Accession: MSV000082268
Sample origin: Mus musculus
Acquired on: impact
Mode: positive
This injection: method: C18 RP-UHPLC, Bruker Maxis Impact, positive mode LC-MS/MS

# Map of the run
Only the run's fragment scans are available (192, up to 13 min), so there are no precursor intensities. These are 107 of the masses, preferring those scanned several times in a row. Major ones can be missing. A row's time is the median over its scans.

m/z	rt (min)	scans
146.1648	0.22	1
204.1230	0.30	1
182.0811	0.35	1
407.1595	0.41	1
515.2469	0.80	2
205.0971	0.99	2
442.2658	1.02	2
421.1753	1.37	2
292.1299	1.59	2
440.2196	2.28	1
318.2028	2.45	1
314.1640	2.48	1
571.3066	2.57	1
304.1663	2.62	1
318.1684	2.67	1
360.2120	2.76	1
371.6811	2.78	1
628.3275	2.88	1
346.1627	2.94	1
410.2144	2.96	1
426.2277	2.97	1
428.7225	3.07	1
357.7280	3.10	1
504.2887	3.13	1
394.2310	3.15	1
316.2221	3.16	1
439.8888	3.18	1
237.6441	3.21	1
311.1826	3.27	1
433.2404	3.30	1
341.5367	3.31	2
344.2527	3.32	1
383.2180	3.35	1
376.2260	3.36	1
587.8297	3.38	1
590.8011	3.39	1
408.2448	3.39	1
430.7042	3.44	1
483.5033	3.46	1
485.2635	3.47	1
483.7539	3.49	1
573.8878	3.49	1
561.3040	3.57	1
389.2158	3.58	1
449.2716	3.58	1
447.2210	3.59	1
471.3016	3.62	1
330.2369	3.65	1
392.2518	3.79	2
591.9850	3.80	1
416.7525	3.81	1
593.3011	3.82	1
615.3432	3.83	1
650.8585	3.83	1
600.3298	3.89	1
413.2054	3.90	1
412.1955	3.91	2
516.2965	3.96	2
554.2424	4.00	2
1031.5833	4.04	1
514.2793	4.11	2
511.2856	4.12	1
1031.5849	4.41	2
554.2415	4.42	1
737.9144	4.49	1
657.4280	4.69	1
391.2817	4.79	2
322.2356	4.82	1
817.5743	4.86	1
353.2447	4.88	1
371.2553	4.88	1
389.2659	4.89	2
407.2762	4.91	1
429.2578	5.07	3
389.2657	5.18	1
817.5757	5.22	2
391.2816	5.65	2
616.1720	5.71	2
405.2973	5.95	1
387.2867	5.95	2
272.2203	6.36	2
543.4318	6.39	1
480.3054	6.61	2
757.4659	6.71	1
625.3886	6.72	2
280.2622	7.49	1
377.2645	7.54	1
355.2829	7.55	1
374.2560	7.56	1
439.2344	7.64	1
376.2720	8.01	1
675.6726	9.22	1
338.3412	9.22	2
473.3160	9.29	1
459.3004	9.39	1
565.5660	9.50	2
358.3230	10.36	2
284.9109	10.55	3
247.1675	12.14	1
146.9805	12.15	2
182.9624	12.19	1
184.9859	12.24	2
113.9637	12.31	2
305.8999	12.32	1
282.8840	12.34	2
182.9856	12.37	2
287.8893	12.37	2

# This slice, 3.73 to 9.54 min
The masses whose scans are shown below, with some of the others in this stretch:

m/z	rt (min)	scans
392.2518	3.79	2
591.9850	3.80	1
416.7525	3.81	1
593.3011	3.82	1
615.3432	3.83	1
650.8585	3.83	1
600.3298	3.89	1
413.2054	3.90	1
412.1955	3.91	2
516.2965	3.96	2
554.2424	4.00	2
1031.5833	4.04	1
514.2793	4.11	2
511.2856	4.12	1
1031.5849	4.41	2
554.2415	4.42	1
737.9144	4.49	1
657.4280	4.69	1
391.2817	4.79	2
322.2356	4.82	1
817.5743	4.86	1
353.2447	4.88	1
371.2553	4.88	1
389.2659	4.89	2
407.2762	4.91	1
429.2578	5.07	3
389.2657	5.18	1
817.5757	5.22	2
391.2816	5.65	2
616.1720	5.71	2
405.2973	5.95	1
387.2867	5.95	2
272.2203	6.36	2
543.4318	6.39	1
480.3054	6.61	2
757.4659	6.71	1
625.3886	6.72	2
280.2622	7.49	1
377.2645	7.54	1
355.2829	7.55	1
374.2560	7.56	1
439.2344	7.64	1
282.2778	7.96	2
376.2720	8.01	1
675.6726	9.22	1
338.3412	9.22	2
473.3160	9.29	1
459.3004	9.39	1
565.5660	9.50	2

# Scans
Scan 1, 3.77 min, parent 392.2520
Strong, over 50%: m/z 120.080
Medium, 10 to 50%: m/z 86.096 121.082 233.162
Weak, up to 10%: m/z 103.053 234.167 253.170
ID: Tentatively Phe-Leu-Ile, CCC(C)C(NC(=O)C(CC(C)C)NC(=O)C(N)Cc1ccccc1)C(=O)O or a related isomer (C21H33N3O4, [M+H]+).
Assigned peaks: 120.080 C8H10N+ | 103.053 C8H7+ | 86.096 C5H12N+

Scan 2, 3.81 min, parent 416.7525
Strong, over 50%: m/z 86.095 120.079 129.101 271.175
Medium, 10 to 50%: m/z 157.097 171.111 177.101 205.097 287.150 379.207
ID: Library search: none. No formula scored well. Small ions: 129.101 C6H13N2O+, 86.095 C5H12N+. Commonly read as 86.095 (leucine or isoleucine immonium), though other structures fit.

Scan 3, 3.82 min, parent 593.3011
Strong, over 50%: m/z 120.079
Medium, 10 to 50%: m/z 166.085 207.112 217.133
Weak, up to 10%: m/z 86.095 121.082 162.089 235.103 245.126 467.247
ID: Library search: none. No formula scored well. Small ions: 120.079 C8H10N+, 86.095 C5H12N+. Commonly read as 120.079 (phenylalanine immonium), though other structures fit.

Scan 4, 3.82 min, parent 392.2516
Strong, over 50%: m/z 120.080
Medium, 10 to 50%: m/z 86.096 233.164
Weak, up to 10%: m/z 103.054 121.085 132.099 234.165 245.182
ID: Tentatively Phe-Leu-Ile, CCC(C)C(NC(=O)C(CC(C)C)NC(=O)C(N)Cc1ccccc1)C(=O)O or a related isomer (C21H33N3O4, [M+H]+).
Assigned peaks: 233.164 C14H21N2O+ | 120.080 C8H10N+ | 86.096 C5H12N+

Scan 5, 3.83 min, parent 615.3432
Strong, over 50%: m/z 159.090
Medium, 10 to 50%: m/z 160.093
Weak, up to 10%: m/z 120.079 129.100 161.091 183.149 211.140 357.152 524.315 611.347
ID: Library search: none. No formula scored well. Small ions: 161.091 C6H13N2O3+, 159.090 C10H11N2+. Commonly read as 159.090 (tryptophan immonium), though other structures fit.

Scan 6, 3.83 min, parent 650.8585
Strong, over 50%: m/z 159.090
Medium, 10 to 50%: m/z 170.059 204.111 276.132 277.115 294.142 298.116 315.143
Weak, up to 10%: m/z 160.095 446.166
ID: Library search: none. No formula scored well. Small ions: 159.090 C10H11N2+. Commonly read as 159.090 (tryptophan immonium), though other structures fit.

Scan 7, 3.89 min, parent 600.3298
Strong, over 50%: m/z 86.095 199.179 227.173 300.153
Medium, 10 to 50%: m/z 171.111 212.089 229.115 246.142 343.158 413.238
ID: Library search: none. No formula scored well. Small ions: 86.095 C5H12N+. Commonly read as 86.095 (leucine or isoleucine immonium), though other structures fit.

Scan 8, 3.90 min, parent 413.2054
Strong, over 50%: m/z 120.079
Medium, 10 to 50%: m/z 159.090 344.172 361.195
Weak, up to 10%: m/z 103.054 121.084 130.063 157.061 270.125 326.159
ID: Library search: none. No formula scored well. Small ions: 159.090 C10H11N2+, 103.054 C8H7+. Commonly read as 159.090 (tryptophan immonium), though other structures fit.

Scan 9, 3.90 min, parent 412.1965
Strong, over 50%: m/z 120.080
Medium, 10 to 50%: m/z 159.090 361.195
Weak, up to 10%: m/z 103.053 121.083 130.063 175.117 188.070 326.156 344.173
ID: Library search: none. No formula scored well. Small ions: 159.090 C10H11N2+, 120.080 C8H10N+, 103.053 C8H7+. Commonly read as 159.090 (tryptophan immonium), 120.080 (phenylalanine immonium), though other structures fit.

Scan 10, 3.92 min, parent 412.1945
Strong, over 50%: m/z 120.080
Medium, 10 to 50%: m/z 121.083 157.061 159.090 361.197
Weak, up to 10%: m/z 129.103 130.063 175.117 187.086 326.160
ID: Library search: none. No formula scored well. Small ions: 130.063 C9H8N+, 120.080 C8H10N+. Commonly read as 120.080 (phenylalanine immonium), though other structures fit.

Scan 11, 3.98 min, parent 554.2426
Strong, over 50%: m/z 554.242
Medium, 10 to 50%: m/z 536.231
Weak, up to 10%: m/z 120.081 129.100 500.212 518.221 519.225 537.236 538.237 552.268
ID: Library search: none. No formula scored well. Losses from the precursor: H2O to 536.231, 2 H2O to 518.221.

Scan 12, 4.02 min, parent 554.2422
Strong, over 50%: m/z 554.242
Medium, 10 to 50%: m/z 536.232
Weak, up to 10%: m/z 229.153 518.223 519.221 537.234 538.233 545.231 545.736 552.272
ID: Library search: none. No formula scored well. Losses from the precursor: H2O to 536.232, 2 H2O to 518.223.

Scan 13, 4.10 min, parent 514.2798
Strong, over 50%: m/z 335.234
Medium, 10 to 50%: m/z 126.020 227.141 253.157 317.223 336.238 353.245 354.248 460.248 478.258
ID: [M+H]+ of C26H43NO7S, probably 7-oxo-taurodeoxycholate, CC(CCC(=O)NCCS(=O)(=O)O)C1CCC2C3C(=O)CC4CC(O)CCC4(C)C3CC(O)C12C.
Possible structures for C26H43NO7S [M+H]+ (probability): 7-oxo-taurodeoxycholate, CC(CCC(=O)NCCS(=O)(=O)O)C1CCC2C3C(=O)CC4CC(O)CCC4(C)C3CC(O)C12C (0.70) | something else (0.30)
Assigned peaks: 478.258 C26H40NO5S+ (2 H2O lost) | 460.248 C26H38NO4S+ (3 H2O lost) | 353.245 C24H33O2+ | 335.234 C24H31O+ | 317.223 C24H29+ | 253.157 C18H21O+ | 227.141 C16H19O+ | 126.020 C2H8NO3S+

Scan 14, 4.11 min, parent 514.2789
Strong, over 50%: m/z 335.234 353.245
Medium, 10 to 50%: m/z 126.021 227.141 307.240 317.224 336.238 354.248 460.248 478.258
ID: [M+H]+ of C26H43NO7S; best candidate, uncertain: 7-oxo-taurodeoxycholate, CC(CCC(=O)NCCS(=O)(=O)O)C1CCC2C3C(=O)CC4CC(O)CCC4(C)C3CC(O)C12C.
Possible structures for C26H43NO7S [M+H]+ (probability): 7-oxo-taurodeoxycholate, CC(CCC(=O)NCCS(=O)(=O)O)C1CCC2C3C(=O)CC4CC(O)CCC4(C)C3CC(O)C12C (0.70) | something else (0.30)
Assigned peaks: 478.258 C26H40NO5S+ (2 H2O lost) | 460.248 C26H38NO4S+ (3 H2O lost) | 353.245 C24H33O2+ | 335.234 C24H31O+ | 317.224 C24H29+ | 307.240 C23H31+ | 227.141 C16H19O+ | 126.021 C2H8NO3S+

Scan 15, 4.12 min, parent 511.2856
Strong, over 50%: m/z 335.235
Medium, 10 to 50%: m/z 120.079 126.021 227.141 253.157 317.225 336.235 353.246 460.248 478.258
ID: Likely formula C26H40N4O5 ([M+Na]+, ion C26H40N4NaO5+). Another ion of the same compound would help confirm this.
Assigned peaks: 353.246 C24H33O2+ | 335.235 C24H31O+ | 317.225 C24H29+ | 253.157 C18H21O+ | 227.141 C16H19O+ | 120.079 C8H10N+

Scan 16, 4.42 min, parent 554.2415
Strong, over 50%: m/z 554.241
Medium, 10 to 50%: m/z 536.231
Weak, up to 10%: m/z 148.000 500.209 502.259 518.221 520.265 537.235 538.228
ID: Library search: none. Ranked ion formulas (unconfirmed): C23H40NO14+, score 0.87. Top candidate: [M+H]+ of C23H39NO14. If C23H40NO14+: assigned product ions: 536.231 C23H38NO13+, 518.221 C23H36NO12+, 500.209 C23H34NO11+. Losses from the precursor: H2O to 536.231, 2 H2O to 518.221, 3 H2O to 500.209.

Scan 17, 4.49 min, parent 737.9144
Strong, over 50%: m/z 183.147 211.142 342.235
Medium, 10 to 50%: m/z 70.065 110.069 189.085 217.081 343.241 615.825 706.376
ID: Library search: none. No formula scored well. Small ions: 70.065 C4H8N+. Commonly read as 70.065 (proline immonium), though other structures fit.

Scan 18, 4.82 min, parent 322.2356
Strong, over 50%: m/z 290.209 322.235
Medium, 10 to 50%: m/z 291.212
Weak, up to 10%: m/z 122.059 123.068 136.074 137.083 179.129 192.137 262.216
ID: Tentatively methyl 12-(5-hydroxy-6-methyl-2-pyridinyl)dodecanoate, COC(=O)CCCCCCCCCCCc1ccc(O)c(C)n1 or a related isomer (C19H31NO3, [M+H]+).
Possible structures for C19H31NO3 [M+H]+ (probability): methyl 12-(5-hydroxy-6-methyl-2-pyridinyl)dodecanoate, COC(=O)CCCCCCCCCCCc1ccc(O)c(C)n1 (0.27) | something else (0.73)
Assigned peaks: 322.235 C19H32NO3+ (precursor) | 290.209 C18H28NO2+ (CH4O lost) | 192.137 C12H18NO+ | 179.129 C11H17NO+•

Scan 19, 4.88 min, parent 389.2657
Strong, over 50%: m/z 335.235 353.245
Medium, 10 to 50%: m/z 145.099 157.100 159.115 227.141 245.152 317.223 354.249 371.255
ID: [M+H-H2O]+ of C24H38O5, probably 7-Ketodeoxycholic acid, CC(CCC(=O)O)C1CCC2C3C(=O)CC4CC(O)CCC4(C)C3CC(O)C12C. Likely class: Steroids and steroid derivatives.
Possible structures (probability): 7-Ketodeoxycholic acid, CC(CCC(=O)O)C1CCC2C3C(=O)CC4CC(O)CCC4(C)C3CC(O)C12C as [M+H-H2O]+ (0.74) | 9(11),(5beta)-Cholenic acid-3alpha-ol-12-one, CC(CCC(=O)O)C1CCC2C3CCC4CC(O)CCC4(C)C3=CC(=O)C12C as [M+H]+ (0.04) | something else (0.22)
Assigned peaks: 371.255 C24H35O3+ (H2O lost) | 353.245 C24H33O2+ (2 H2O lost) | 335.235 C24H31O+ (3 H2O lost) | 317.223 C24H29+ | 245.152 C16H21O2+ | 227.141 C16H19O+ | 159.115 C12H15+ | 157.100 C12H13+ | 145.099 C11H13+

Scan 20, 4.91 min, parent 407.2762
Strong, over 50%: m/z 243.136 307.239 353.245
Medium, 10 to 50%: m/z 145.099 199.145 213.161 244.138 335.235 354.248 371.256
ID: Appears at about the same time as scan 19, and together they fit one molecule, C24H38O5, as [M+H-H2O]+ there and [M+H]+ here. From this scan alone: [M+H]+ of C24H38O5, probably 3-alpha-7-beta-12-keto, CC(CCC(=O)O)C1CCC2C3C(O)CC4CC(O)CCC4(C)C3CC(=O)C12C.
Possible structures for C24H38O5 [M+H]+ (probability): 3-alpha-7-beta-12-keto, CC(CCC(=O)O)C1CCC2C3C(O)CC4CC(O)CCC4(C)C3CC(=O)C12C (0.80) | CC(CCC(=O)O)C1CC(=O)C2C3CCC4CC(O)CCC4(C)C3CC(O)C12C (0.03) | something else (0.17)
Assigned peaks: 371.256 C24H35O3+ (2 H2O lost) | 353.245 C24H33O2+ (3 H2O lost) | 335.235 C24H31O+ | 307.239 C23H31+ | 213.161 C16H21+ | 145.099 C11H13+

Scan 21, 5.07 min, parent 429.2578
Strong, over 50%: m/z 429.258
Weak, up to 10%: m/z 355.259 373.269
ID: Composition C24H38NaO5+; not identified further. This scan alone may not settle the call.
Assigned peaks: 429.258 C24H38NaO5+ (precursor) | 373.269 C22H38NaO3+ (C2O2 lost) | 355.259 C22H36NaO2+ (C2H2O3 lost)

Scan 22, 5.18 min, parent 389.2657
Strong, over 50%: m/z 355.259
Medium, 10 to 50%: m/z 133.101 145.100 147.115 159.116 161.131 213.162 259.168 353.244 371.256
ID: Composition C24H37O4+; not identified further.
Assigned peaks: 371.256 C24H35O3+ (H2O lost) | 353.244 C24H33O2+ (2 H2O lost) | 259.168 C17H23O2+ | 213.162 C16H21+ | 161.131 C12H17+ | 159.116 C12H15+ | 147.115 C11H15+ | 145.100 C11H13+ | 133.101 C10H13+

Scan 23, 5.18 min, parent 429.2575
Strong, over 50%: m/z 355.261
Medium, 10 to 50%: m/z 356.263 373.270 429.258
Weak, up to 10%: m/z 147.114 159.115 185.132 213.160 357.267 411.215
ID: Tentative composition C24H38NaO5+. This scan alone may not settle the call.
Assigned peaks: 429.258 C24H38NaO5+ (precursor) | 355.261 C24H35O2+ | 159.115 C12H15+

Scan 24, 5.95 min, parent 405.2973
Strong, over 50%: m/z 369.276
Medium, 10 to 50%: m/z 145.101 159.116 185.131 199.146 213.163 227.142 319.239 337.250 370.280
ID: Likely formula C25H40O4 ([M+H]+, ion C25H41O4+). Likely class: Steroids and steroid derivatives.
Possible structures for C25H40O4 [M+H]+ (probability): COC(=O)CCC(C)C1CCC2C3C(=O)CC4CC(O)CCC4(C)C3CCC12C (0.24) | COC(=O)CCC(C)C1CCC2C3CC(=O)C4CC(O)CCC4(C)C3CCC12C (0.08) | something else (0.68)
Assigned peaks: 369.276 C25H37O2+ (2 H2O lost) | 337.250 C24H33O+ | 319.239 C24H31+ | 199.146 C15H19+ | 185.131 C14H17+ | 159.116 C12H15+ | 145.101 C11H13+

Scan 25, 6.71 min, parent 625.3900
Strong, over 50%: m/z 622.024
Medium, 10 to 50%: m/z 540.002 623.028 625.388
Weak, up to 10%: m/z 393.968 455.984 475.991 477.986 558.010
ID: Tentative composition C34H57O10+. This spectrum alone may not be enough to confirm it. Much of the strong signal is not assigned to this ion.

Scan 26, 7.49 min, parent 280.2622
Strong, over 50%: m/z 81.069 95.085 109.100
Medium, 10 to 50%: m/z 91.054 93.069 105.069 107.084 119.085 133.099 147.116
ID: Tentatively the lipid FA 18:2 amide (C18H33NO, [M+H]+).
Assigned peaks: 147.116 C11H15+ | 133.099 C10H13+ | 119.085 C9H11+ | 109.100 C8H13+ | 107.084 C8H11+ | 105.069 C8H9+ | 95.085 C7H11+ | 93.069 C7H9+ | 91.054 C7H7+ | 81.069 C6H9+

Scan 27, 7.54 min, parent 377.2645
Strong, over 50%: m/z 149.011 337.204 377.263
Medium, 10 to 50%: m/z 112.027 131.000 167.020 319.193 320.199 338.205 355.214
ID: Composition C21H38NaO4+; not identified further. Another ion of the same compound would help confirm this. Much of the strong signal is not assigned to this ion.

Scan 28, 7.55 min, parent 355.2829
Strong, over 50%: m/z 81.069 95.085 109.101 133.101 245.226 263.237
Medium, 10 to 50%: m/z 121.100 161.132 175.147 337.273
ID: Likely formula C21H38O4 ([M+H]+, ion C21H39O4+).
Assigned peaks: 337.273 C21H37O3+ (H2O lost) | 245.226 C18H29+ | 175.147 C13H19+ | 161.132 C12H17+ | 133.101 C10H13+ | 121.100 C9H13+ | 109.101 C8H13+ | 95.085 C7H11+ | 81.069 C6H9+

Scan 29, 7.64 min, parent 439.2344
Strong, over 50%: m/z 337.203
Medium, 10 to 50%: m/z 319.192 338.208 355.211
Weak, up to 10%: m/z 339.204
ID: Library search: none. Ranked ion formulas (unconfirmed): C21H35N4O4S+, score 0.27.

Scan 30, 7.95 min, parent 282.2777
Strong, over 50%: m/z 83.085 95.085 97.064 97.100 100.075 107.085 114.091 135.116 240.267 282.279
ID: Tentatively the lipid FA 18:1 amide (C18H35NO, [M+H]+).
Assigned peaks: 282.279 C18H36NO+ (precursor) | 240.267 C16H34N+ (C2H2O lost) | 135.116 C10H15+ | 114.091 C6H12NO+ | 107.085 C8H11+ | 100.075 C5H10NO+ | 97.100 C7H13+ | 97.064 C6H9O+ | 95.085 C7H11+ | 83.085 C6H11+

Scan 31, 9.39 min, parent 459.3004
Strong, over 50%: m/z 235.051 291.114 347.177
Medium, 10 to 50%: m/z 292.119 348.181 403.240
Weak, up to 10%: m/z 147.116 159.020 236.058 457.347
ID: Likely formula C28H43O3P ([M+H]+, ion C28H44O3P+).

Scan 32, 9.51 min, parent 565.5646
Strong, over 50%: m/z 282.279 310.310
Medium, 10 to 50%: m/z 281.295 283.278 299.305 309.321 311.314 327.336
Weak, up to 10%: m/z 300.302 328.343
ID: Tentative composition C36H73N2O2+. This spectrum alone may not be enough to confirm it.

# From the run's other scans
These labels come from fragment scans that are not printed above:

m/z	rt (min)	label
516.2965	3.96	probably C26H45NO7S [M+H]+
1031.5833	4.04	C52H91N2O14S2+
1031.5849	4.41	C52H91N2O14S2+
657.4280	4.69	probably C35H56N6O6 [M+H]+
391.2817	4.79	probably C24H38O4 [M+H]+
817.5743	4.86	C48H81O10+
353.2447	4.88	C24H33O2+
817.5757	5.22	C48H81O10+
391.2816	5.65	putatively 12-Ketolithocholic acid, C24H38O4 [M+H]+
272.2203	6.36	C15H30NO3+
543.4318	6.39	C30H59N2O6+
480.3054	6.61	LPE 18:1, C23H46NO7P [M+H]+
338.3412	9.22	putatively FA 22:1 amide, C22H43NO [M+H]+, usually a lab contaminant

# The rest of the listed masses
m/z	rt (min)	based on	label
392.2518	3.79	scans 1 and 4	tentatively Phe-Leu-Ile or an isomer, C21H33N3O4 [M+H]+
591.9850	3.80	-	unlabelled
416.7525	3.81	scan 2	unlabelled
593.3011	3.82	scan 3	unlabelled
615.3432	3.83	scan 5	unlabelled
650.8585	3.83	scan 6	unlabelled
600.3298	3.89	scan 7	unlabelled
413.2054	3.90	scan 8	unlabelled
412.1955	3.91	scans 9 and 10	unlabelled
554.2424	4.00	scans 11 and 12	unlabelled
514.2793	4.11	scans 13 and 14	likely 7-oxo-taurodeoxycholate, C26H43NO7S [M+H]+
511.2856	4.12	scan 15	probably C26H40N4O5 [M+Na]+
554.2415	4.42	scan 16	unlabelled
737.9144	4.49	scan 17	unlabelled
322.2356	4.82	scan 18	tentatively methyl 12-(5-hydroxy-6-methyl-2-pyridinyl)dodecanoate or an isomer, C19H31NO3 [M+H]+
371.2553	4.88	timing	probably [M+H-2H2O]+ of the molecule that gives 407.2762 (likely 3-alpha-7-beta-12-keto)
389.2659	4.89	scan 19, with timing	likely 7-Ketodeoxycholic acid, C24H38O5 [M+H-H2O]+, though it may just be [M+H-H2O]+ of the molecule that gives 407.2762 (likely 3-alpha-7-beta-12-keto)
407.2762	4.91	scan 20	likely 3-alpha-7-beta-12-keto, C24H38O5 [M+H]+
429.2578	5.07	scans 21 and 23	probably C24H38NaO5+
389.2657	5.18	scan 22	C24H37O4+
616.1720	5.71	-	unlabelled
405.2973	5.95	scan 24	probably C25H40O4 [M+H]+
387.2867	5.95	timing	probably [M+H-H2O]+ of the molecule that gives 405.2973 (C25H40O4)
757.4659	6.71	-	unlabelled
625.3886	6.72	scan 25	tentatively C34H57O10+ (the spectrum may be mixed)
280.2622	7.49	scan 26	tentatively FA 18:2 amide, C18H33NO [M+H]+
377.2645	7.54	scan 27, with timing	probably [M+Na]+ of the molecule that gives 355.2829 (C21H38O4)
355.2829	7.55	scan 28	probably C21H38O4 [M+H]+
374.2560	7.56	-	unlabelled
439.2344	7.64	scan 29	unlabelled
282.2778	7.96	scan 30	tentatively FA 18:1 amide, C18H35NO [M+H]+, usually a lab contaminant
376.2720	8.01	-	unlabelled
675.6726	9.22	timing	probably [2M+H]+ of the molecule that gives 338.3412 (putatively FA 22:1 amide), usually a lab contaminant
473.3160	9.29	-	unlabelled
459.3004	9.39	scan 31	probably C28H43O3P [M+H]+
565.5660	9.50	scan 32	tentatively C36H73N2O2+

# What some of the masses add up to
- At 4.91 min, 2 masses probably come from one molecule, likely 3-alpha-7-beta-12-keto (C24H38O5): 407.2762 [M+H]+ and 371.2553 [M+H-2H2O]+.
- At 5.95 min, 2 masses probably come from one molecule, C25H40O4: 405.2973 [M+H]+ and 387.2867 [M+H-H2O]+.
- At 7.55 min, 2 masses probably come from one molecule, C21H38O4: 355.2829 [M+H]+ and 377.2645 [M+Na]+.
- At 9.22 min, 2 masses probably come from one molecule, putatively FA 22:1 amide (C22H43NO), usually a lab contaminant: 338.3412 [M+H]+ and 675.6726 [2M+H]+.